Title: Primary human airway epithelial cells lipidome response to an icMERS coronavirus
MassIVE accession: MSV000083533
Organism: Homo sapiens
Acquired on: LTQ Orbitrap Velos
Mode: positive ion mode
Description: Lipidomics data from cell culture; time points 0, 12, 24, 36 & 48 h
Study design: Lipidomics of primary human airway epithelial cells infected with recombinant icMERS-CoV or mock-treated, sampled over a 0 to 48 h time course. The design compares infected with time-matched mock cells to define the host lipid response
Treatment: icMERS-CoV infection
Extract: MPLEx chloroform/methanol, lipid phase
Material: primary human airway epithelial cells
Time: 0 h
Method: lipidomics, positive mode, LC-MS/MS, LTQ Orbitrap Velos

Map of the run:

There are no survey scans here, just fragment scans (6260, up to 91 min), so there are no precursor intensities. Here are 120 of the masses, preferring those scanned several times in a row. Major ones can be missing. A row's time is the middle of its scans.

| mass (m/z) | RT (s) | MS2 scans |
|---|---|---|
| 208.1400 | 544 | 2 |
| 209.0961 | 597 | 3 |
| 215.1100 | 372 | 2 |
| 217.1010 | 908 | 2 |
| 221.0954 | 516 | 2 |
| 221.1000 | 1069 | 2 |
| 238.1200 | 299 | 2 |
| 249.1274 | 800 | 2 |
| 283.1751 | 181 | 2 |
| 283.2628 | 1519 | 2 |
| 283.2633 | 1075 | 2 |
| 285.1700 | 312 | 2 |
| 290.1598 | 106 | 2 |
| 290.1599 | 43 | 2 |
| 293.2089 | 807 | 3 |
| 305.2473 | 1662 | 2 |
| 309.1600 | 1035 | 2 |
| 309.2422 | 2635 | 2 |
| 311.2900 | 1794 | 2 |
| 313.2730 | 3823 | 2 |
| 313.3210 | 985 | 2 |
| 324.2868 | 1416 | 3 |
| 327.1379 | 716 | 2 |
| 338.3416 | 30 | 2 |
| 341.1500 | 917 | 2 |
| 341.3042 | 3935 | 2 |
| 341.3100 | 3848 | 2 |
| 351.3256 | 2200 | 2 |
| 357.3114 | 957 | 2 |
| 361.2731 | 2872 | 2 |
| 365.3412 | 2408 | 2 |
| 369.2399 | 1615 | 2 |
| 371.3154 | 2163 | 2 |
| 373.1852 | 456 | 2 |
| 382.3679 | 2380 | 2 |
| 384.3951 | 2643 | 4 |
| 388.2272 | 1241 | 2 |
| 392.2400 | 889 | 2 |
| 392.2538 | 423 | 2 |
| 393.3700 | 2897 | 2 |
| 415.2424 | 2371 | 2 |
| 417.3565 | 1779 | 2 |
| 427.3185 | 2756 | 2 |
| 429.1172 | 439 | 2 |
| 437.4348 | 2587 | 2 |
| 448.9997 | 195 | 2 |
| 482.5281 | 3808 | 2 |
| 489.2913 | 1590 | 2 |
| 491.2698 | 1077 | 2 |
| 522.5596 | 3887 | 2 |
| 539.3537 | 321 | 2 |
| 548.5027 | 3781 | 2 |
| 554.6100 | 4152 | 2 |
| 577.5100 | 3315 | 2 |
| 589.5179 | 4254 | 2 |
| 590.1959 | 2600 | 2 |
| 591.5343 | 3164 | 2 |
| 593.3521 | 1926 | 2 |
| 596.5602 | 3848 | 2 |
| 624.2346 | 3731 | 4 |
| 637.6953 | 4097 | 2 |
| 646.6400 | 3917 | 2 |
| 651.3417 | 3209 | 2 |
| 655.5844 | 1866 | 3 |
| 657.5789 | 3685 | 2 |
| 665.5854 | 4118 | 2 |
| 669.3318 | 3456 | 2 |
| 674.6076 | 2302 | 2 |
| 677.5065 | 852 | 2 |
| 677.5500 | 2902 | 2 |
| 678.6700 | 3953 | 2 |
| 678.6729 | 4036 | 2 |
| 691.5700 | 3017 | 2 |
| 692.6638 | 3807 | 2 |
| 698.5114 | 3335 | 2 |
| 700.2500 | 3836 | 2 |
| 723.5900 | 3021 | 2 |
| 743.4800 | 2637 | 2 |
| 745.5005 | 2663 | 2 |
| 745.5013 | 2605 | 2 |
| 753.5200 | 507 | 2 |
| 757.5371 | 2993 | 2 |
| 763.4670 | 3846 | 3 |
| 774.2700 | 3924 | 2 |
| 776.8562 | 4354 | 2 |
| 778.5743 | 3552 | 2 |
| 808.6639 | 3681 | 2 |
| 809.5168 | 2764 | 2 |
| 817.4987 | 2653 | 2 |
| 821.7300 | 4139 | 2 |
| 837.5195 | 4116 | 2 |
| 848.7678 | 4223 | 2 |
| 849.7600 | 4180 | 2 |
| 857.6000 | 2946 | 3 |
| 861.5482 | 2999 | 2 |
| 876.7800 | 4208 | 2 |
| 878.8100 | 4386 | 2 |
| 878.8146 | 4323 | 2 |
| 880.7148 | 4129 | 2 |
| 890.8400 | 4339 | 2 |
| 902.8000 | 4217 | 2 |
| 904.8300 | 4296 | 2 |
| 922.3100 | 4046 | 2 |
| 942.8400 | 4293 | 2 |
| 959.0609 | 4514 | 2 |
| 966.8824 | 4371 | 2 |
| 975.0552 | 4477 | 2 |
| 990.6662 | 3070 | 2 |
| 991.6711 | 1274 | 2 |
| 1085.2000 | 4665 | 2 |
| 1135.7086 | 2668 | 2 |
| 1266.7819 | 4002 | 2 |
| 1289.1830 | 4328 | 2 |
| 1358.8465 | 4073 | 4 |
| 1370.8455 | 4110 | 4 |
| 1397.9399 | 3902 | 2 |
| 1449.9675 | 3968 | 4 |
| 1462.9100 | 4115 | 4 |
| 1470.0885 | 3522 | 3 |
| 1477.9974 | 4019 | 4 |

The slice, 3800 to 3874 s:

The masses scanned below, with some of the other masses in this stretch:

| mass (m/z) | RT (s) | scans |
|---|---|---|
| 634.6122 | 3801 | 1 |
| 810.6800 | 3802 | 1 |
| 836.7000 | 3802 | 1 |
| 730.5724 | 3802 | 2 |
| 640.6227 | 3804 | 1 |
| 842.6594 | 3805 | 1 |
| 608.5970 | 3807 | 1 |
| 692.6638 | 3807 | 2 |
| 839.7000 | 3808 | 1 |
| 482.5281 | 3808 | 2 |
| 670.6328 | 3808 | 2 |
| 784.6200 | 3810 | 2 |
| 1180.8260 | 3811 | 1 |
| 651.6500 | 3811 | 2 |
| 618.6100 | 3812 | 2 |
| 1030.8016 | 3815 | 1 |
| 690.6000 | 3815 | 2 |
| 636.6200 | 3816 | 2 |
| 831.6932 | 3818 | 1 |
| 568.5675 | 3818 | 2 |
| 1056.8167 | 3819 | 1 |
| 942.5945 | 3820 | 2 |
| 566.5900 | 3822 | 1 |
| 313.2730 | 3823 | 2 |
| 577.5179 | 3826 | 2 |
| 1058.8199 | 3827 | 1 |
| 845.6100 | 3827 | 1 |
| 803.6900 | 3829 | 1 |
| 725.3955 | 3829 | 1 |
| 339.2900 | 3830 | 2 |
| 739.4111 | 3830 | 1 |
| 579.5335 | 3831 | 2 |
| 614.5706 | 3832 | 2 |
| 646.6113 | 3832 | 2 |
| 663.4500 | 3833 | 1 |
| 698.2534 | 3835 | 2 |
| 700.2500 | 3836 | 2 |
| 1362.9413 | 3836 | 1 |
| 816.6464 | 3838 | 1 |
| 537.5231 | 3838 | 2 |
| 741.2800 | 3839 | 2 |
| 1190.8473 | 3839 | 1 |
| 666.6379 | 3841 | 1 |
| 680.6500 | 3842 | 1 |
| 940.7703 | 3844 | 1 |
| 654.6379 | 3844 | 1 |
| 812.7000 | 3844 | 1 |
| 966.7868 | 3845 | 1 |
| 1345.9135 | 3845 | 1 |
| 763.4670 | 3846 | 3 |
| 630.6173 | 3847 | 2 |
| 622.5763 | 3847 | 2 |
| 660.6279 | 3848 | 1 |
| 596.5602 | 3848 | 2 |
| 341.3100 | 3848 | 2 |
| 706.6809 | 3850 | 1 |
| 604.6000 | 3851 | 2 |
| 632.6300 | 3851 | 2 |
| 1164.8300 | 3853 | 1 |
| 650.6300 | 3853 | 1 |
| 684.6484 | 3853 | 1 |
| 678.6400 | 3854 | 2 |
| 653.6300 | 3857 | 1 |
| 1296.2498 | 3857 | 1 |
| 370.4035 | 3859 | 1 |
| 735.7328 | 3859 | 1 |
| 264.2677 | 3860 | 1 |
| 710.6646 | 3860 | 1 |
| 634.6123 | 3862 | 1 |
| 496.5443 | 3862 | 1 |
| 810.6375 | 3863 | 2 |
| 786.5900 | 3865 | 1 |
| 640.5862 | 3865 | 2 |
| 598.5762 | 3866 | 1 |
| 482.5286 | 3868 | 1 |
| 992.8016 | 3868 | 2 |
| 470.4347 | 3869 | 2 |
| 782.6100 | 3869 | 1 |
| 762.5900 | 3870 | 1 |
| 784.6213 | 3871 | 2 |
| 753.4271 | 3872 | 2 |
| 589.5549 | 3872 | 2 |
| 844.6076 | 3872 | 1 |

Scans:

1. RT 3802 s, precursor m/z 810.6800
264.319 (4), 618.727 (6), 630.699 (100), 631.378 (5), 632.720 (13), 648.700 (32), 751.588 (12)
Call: Ion C48H92NO8+, likely [M+H]+ of C48H91NO8; structure open. (p = 0.92). Class: Sphingolipids. This scan alone may not settle the call.
Peak formulas, by exact mass: 648.700 C44H90NO+

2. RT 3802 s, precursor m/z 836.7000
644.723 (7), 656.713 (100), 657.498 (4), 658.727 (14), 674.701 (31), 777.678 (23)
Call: Tentative composition C50H94NO8+. This scan alone may not settle the call.

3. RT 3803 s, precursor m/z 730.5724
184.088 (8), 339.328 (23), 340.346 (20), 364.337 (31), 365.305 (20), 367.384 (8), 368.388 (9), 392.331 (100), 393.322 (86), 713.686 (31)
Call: Tentative composition C41H81NO7P+.

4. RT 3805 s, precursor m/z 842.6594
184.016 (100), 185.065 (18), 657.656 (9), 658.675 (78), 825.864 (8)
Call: Ion C48H93NO8P+, likely [M+H]+ of C48H92NO8P; structure open. This scan alone may not settle the call. (p = 0.89).
Peak formulas, by exact mass: 184.016 C7H7NO3P+ | 657.656 C45H85O2+

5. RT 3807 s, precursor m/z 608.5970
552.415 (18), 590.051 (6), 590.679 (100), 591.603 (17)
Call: Tentative composition C39H78NO3+.

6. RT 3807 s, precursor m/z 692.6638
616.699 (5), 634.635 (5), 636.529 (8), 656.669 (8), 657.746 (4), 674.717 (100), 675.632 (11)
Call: Likely inorganic or metal-containing ion. (p = 0.80)

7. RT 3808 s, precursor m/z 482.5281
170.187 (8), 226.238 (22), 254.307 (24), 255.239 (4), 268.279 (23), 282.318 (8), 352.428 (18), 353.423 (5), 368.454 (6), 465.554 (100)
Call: Composition C32H68NO+; not identified further. This scan alone may not settle the call. Some main peaks are unassigned, so the spectrum may be mixed.

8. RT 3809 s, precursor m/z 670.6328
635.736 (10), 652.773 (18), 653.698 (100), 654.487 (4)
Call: Tentative composition C41H84NO5+. This scan alone may not settle the call. Some main peaks are unassigned, so the spectrum may be mixed.

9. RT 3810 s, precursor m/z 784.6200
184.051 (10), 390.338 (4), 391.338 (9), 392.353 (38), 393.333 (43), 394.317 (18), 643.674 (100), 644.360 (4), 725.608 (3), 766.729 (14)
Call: Tentative composition C45H87NO7P+. Some main peaks are unassigned, so the spectrum may be mixed.

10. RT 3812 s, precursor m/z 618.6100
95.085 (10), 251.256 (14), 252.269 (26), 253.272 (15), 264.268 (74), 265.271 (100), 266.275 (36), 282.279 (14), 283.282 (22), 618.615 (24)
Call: By mass alone: 95.085 C7H11+. Formula: undetermined. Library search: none.

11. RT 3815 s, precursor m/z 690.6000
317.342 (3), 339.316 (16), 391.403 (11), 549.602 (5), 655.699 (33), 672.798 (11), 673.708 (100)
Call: Composition C43H80NO5+; not identified further. This scan alone may not settle the call. Some main peaks are unassigned, so the spectrum may be mixed.

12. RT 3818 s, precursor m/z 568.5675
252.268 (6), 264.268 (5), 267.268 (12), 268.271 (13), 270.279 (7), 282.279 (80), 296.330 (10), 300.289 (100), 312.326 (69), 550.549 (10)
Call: Likely the lipid Cer 36:0;O2 (C36H73NO3, [M+H]+). (p = 0.78).
Peak formulas, by exact mass: 252.268 C17H34N+ | 264.268 C18H34N+ | 267.268 C18H35O+ | 270.279 C17H36NO+ | 282.279 C18H36NO+ | 296.330 C20H42N+ | 300.289 C18H38NO2+ | 312.326 C20H42NO+

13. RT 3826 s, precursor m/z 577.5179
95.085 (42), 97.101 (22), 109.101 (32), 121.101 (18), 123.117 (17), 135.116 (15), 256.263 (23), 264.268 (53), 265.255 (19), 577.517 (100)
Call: Composition C37H69O4+; not identified further. (p = 0.96). Class: Glycerolipids.
Peak formulas, by exact mass: 95.085 C7H11+ | 97.101 C7H13+ | 109.101 C8H13+ | 121.101 C9H13+ | 123.117 C9H15+ | 135.116 C10H15+ | 577.517 precursor

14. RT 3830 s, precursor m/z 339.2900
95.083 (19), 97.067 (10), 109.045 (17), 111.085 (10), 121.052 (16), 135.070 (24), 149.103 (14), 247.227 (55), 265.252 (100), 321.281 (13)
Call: Ion C21H39O3+, likely [M+H]+ of C21H38O3; structure open. (p = 0.86).
Peak formulas, by exact mass: 247.227 C14H31O3+ | 265.252 C18H33O+
Possible structures for C21H38O3 [M+H]+ (probability): 0.47 Glycidyl oleate, CCCCCCCCC=CCCCCCCCC(=O)OCC1CO1 | 0.06 1-[[(2R)-oxiran-2-yl]methoxy]octadec-4-en-6-one, CCCCCCCCCCCCC(=O)C=CCCCOCC1CO1 | 0.47 something else

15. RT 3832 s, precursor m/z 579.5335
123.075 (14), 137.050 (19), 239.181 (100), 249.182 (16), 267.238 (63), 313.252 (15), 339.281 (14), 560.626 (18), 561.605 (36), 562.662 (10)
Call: Composition C37H71O4+; not identified further. This scan alone may not settle the call.

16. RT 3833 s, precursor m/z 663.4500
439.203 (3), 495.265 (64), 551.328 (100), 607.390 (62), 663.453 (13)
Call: [M+H]+ of C42H63O4P, probably Tris(2,4-di-tert-butylphenyl)phosphate, CC(C)(C)c1ccc(OP(=O)(Oc2ccc(C(C)(C)C)cc2C(C)(C)C)Oc2ccc(C(C)(C)C)cc2C(C)(C)C)c(C(C)(C)C)c1. (p = 0.80). Class: Organic phosphoric acids and derivatives.
Peak formulas, by exact mass: 495.265 C30H40O4P+ | 551.328 C34H48O4P+ | 607.390 C38H56O4P+ | 663.453 precursor
Possible structures for C42H63O4P [M+H]+ (probability): 0.80 Tris(2,4-di-tert-butylphenyl)phosphate, CC(C)(C)c1ccc(OP(=O)(Oc2ccc(C(C)(C)C)cc2C(C)(C)C)Oc2ccc(C(C)(C)C)cc2C(C)(C)C)c(C(C)(C)C)c1 | 0.04 tris(3,5-ditert-butylphenyl) phosphate, CC(C)(C)c1cc(OP(=O)(Oc2cc(C(C)(C)C)cc(C(C)(C)C)c2)Oc2cc(C(C)(C)C)cc(C(C)(C)C)c2)cc(C(C)(C)C)c1 | 0.16 something else

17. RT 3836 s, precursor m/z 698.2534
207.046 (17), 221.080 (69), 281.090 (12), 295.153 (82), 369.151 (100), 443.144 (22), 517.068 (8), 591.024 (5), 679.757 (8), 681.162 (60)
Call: Likely siloxane background ion. This scan alone may not settle the call. (p = 0.93)

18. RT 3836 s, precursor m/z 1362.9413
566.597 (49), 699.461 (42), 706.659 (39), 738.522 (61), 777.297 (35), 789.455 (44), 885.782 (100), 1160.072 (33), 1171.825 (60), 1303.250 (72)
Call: Tentative composition C73H138NO17P2+. Some main peaks are unassigned, so the spectrum may be mixed.

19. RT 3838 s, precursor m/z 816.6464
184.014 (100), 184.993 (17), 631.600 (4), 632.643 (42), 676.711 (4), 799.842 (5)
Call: Tentative composition C46H91NO8P+. (p = 0.51)

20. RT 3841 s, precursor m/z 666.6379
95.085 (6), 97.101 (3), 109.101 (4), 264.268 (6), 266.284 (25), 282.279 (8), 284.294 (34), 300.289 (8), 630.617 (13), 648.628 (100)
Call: Tentatively the lipid Cer 42:1;O3 (C42H83NO4, [M+H]+). (p = 0.61).
Peak formulas, by exact mass: 95.085 C7H11+ | 109.101 C8H13+ | 264.268 C18H34N+ | 266.284 C18H36N+ | 282.279 C18H36NO+ | 284.294 C18H38NO+ | 300.289 C18H38NO2+ | 630.617 C42H80NO2+ | 648.628 C42H82NO3+

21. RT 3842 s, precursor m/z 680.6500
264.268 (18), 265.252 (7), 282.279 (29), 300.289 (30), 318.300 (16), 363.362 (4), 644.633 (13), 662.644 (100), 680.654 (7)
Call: Tentatively the lipid Cer 43:1;O3 (C43H85NO4, [M+H]+). (p = 0.53).
Peak formulas, by exact mass: 264.268 C18H34N+ | 265.252 C18H33O+ | 282.279 C18H36NO+ | 300.289 C18H38NO2+ | 318.300 C18H40NO3+ | 644.633 C43H82NO2+ | 662.644 C43H84NO3+ | 680.654 precursor

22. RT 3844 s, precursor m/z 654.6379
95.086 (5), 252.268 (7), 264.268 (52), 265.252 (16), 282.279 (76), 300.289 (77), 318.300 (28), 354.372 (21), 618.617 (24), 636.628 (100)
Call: Likely the lipid Cer 41:0;O3 (C41H83NO4, [M+H]+). (p = 0.78).
Peak formulas, by exact mass: 95.086 C7H11+ | 252.268 C17H34N+ | 264.268 C18H34N+ | 265.252 C18H33O+ | 282.279 C18H36NO+ | 300.289 C18H38NO2+ | 318.300 C18H40NO3+ | 354.372 C23H48NO+ | 618.617 C41H80NO2+ | 636.628 C41H82NO3+

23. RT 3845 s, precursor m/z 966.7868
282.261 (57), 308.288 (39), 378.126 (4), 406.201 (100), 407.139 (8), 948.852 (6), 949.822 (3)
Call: Tentative composition C57H109NO8P+.

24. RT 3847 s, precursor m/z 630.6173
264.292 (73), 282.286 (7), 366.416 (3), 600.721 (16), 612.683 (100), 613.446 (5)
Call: Composition C42H80NO2+; not identified further. This scan alone may not settle the call. Some main peaks are unassigned, so the spectrum may be mixed.

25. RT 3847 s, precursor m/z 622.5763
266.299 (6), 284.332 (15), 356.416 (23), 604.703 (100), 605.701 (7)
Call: Tentative composition C39H76NO4+. This ion alone may not settle the call.

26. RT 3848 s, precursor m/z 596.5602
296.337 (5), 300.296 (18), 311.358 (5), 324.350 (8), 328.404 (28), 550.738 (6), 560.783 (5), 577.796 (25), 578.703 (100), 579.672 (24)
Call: Tentative composition C37H74NO4+.

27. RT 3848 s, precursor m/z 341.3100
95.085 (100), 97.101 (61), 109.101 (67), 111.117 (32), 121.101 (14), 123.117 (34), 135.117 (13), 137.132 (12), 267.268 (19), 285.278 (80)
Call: By mass alone: 137.132 C10H17+, 135.117 C10H15+, 123.117 C9H15+, 121.101 C9H13+, 111.117 C8H15+, 109.101 C8H13+, 97.101 C7H13+, 95.085 C7H11+. Formula: undetermined. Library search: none.

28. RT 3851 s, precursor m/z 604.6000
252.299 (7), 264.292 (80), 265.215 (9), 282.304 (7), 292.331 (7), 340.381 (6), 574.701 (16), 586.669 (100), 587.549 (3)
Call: Composition C40H78NO2+; not identified further. This scan alone may not settle the call. Some main peaks are unassigned, so the spectrum may be mixed.

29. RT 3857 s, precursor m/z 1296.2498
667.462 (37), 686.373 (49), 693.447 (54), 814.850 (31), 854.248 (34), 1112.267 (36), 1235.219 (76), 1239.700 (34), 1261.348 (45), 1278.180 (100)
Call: Tentative composition C84H163N2O6+. This ion alone may not settle the call. Some main peaks are unassigned, so the spectrum may be mixed.

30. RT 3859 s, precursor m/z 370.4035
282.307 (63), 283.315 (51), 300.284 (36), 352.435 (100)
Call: Tentative composition C24H52NO+. Some main peaks are unassigned, so the spectrum may be mixed.

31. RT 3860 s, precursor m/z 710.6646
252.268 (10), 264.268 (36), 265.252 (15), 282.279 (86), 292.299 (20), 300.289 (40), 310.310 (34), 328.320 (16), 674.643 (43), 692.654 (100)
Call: Tentatively the lipid Cer 44:1;O4 (C44H87NO5, [M+H]+). (p = 0.57).
Peak formulas, by exact mass: 252.268 C17H34N+ | 264.268 C18H34N+ | 265.252 C18H33O+ | 282.279 C18H36NO+ | 292.299 C20H38N+ | 300.289 C18H38NO2+ | 310.310 C20H40NO+ | 328.320 C20H42NO2+ | 674.643 C44H84NO3+ | 692.654 C44H86NO4+

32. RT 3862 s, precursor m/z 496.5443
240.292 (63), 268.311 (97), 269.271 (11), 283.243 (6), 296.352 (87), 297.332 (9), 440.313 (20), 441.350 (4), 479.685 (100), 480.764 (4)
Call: Tentative composition C33H70NO+. Some main peaks are unassigned, so the spectrum may be mixed.

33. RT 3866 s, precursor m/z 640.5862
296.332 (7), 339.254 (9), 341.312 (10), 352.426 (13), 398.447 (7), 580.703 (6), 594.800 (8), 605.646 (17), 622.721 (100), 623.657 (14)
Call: Tentative composition C39H78NO5+. Some main peaks are unassigned, so the spectrum may be mixed.

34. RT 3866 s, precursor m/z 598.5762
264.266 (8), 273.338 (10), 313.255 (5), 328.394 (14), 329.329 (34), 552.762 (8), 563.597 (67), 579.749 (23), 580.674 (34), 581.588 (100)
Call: Tentative composition C37H76NO4+.

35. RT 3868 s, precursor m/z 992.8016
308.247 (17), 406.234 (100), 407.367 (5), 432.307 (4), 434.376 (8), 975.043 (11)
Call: Tentative composition C59H111NO8P+. (p = 0.58).
Peak formulas, by exact mass: 406.234 C19H37NO6P+ | 407.367 C30H47+

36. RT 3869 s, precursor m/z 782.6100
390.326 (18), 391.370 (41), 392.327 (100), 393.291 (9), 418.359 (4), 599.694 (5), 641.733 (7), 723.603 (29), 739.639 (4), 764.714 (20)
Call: Tentative composition C45H85NO7P+. This scan alone may not settle the call. (p = 0.75).
Peak formulas, by exact mass: 392.327 C21H47NO3P+ | 723.603 C44H84O5P+

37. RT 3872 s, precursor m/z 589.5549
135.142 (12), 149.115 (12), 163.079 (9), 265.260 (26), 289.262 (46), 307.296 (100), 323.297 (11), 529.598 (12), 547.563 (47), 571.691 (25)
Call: Tentative composition C39H73O3+. Some main peaks are unassigned, so the spectrum may be mixed.

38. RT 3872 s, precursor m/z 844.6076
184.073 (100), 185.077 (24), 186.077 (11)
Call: Ion C46H87NO10P+, likely [M+H]+ of C46H86NO10P; structure open. (p = 0.97). Class: Glycerophospholipids.
Peak formulas, by exact mass: 184.073 C5H15NO4P+

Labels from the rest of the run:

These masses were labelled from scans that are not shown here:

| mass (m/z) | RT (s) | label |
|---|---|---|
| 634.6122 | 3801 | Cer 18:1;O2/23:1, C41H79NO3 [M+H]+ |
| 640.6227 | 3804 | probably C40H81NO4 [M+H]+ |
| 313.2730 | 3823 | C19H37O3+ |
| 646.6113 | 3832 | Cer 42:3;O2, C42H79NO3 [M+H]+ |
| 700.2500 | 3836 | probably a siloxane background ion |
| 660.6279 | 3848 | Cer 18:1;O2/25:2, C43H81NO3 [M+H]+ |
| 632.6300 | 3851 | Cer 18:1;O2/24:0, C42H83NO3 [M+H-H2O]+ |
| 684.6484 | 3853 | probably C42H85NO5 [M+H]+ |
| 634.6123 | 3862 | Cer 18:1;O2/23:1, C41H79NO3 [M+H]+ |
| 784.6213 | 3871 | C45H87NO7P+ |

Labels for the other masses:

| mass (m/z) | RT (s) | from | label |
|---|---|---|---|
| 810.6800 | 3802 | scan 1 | probably C48H91NO8 [M+H]+ |
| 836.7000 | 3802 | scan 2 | tentatively C50H94NO8+ |
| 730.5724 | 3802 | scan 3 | tentatively C41H81NO7P+ |
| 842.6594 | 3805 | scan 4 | probably C48H92NO8P [M+H]+ |
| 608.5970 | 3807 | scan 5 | tentatively C39H78NO3+ |
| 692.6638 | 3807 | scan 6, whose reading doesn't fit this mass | unassigned |
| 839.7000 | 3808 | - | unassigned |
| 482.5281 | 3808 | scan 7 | probably C32H68NO+ (the spectrum may be mixed) |
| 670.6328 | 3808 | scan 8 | tentatively C41H84NO5+ (the spectrum may be mixed) |
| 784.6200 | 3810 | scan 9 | tentatively C45H87NO7P+ (the spectrum may be mixed) |
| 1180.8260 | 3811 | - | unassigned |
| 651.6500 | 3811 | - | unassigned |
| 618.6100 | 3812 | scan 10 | unassigned |
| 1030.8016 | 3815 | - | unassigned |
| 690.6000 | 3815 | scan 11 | probably C43H80NO5+ (the spectrum may be mixed) |
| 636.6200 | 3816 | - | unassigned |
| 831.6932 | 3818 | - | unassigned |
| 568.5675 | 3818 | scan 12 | likely Cer 36:0;O2, C36H73NO3 [M+H]+ |
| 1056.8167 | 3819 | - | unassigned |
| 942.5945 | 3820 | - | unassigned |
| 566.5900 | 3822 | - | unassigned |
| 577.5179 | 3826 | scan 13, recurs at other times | C37H69O4+ (perhaps background, or a peak's tail) |
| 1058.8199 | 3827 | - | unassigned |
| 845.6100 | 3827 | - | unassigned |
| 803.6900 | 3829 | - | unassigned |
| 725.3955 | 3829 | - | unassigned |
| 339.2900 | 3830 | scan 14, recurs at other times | probably C21H38O3 [M+H]+ (perhaps background, or a peak's tail) |
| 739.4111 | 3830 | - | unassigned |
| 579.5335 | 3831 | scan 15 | probably C37H71O4+ |
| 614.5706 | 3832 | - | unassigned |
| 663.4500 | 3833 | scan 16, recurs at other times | likely Tris(2,4-di-tert-butylphenyl)phosphate, C42H63O4P [M+H]+, usually a lab contaminant (perhaps background, or a peak's tail) |
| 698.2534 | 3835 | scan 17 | probably a siloxane background ion |
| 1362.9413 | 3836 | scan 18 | tentatively C73H138NO17P2+ (the spectrum may be mixed) |
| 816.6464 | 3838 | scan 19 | tentatively C46H91NO8P+ |
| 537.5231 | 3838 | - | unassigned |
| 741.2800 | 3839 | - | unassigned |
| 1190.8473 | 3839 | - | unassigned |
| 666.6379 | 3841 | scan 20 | tentatively Cer 42:1;O3, C42H83NO4 [M+H]+ |
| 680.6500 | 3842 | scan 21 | tentatively Cer 43:1;O3, C43H85NO4 [M+H]+ |
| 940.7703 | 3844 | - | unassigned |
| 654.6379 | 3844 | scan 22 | likely Cer 41:0;O3, C41H83NO4 [M+H]+ |
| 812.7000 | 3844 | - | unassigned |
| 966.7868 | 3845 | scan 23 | tentatively C57H109NO8P+ |
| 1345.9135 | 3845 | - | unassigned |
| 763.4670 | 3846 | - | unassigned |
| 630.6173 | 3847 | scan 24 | probably C42H80NO2+ (the spectrum may be mixed) |
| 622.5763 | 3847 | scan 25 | tentatively C39H76NO4+ |
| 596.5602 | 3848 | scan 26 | tentatively C37H74NO4+ |
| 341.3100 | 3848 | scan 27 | unassigned |
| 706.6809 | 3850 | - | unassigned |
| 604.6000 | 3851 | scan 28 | probably C40H78NO2+ (the spectrum may be mixed) |
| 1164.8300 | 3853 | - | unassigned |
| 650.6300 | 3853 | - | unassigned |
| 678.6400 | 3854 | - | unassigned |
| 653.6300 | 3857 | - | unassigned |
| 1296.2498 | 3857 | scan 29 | tentatively C84H163N2O6+ (the spectrum may be mixed) |
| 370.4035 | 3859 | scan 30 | tentatively C24H52NO+ (the spectrum may be mixed) |
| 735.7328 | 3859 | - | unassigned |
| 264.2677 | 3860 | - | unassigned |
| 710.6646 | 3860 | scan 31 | tentatively Cer 44:1;O4, C44H87NO5 [M+H]+ |
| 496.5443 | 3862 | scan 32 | tentatively C33H70NO+ (the spectrum may be mixed) |
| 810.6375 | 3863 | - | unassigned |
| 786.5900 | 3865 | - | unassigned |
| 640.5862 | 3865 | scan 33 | tentatively C39H78NO5+ (the spectrum may be mixed) |
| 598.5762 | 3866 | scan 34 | tentatively C37H76NO4+ |
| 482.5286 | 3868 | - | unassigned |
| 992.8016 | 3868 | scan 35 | tentatively C59H111NO8P+ |
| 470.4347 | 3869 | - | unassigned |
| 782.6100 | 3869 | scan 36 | tentatively C45H85NO7P+ |
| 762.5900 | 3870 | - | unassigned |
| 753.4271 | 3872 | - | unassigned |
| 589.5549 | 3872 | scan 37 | tentatively C39H73O3+ (the spectrum may be mixed) |
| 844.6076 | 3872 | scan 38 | probably C46H86NO10P [M+H]+ |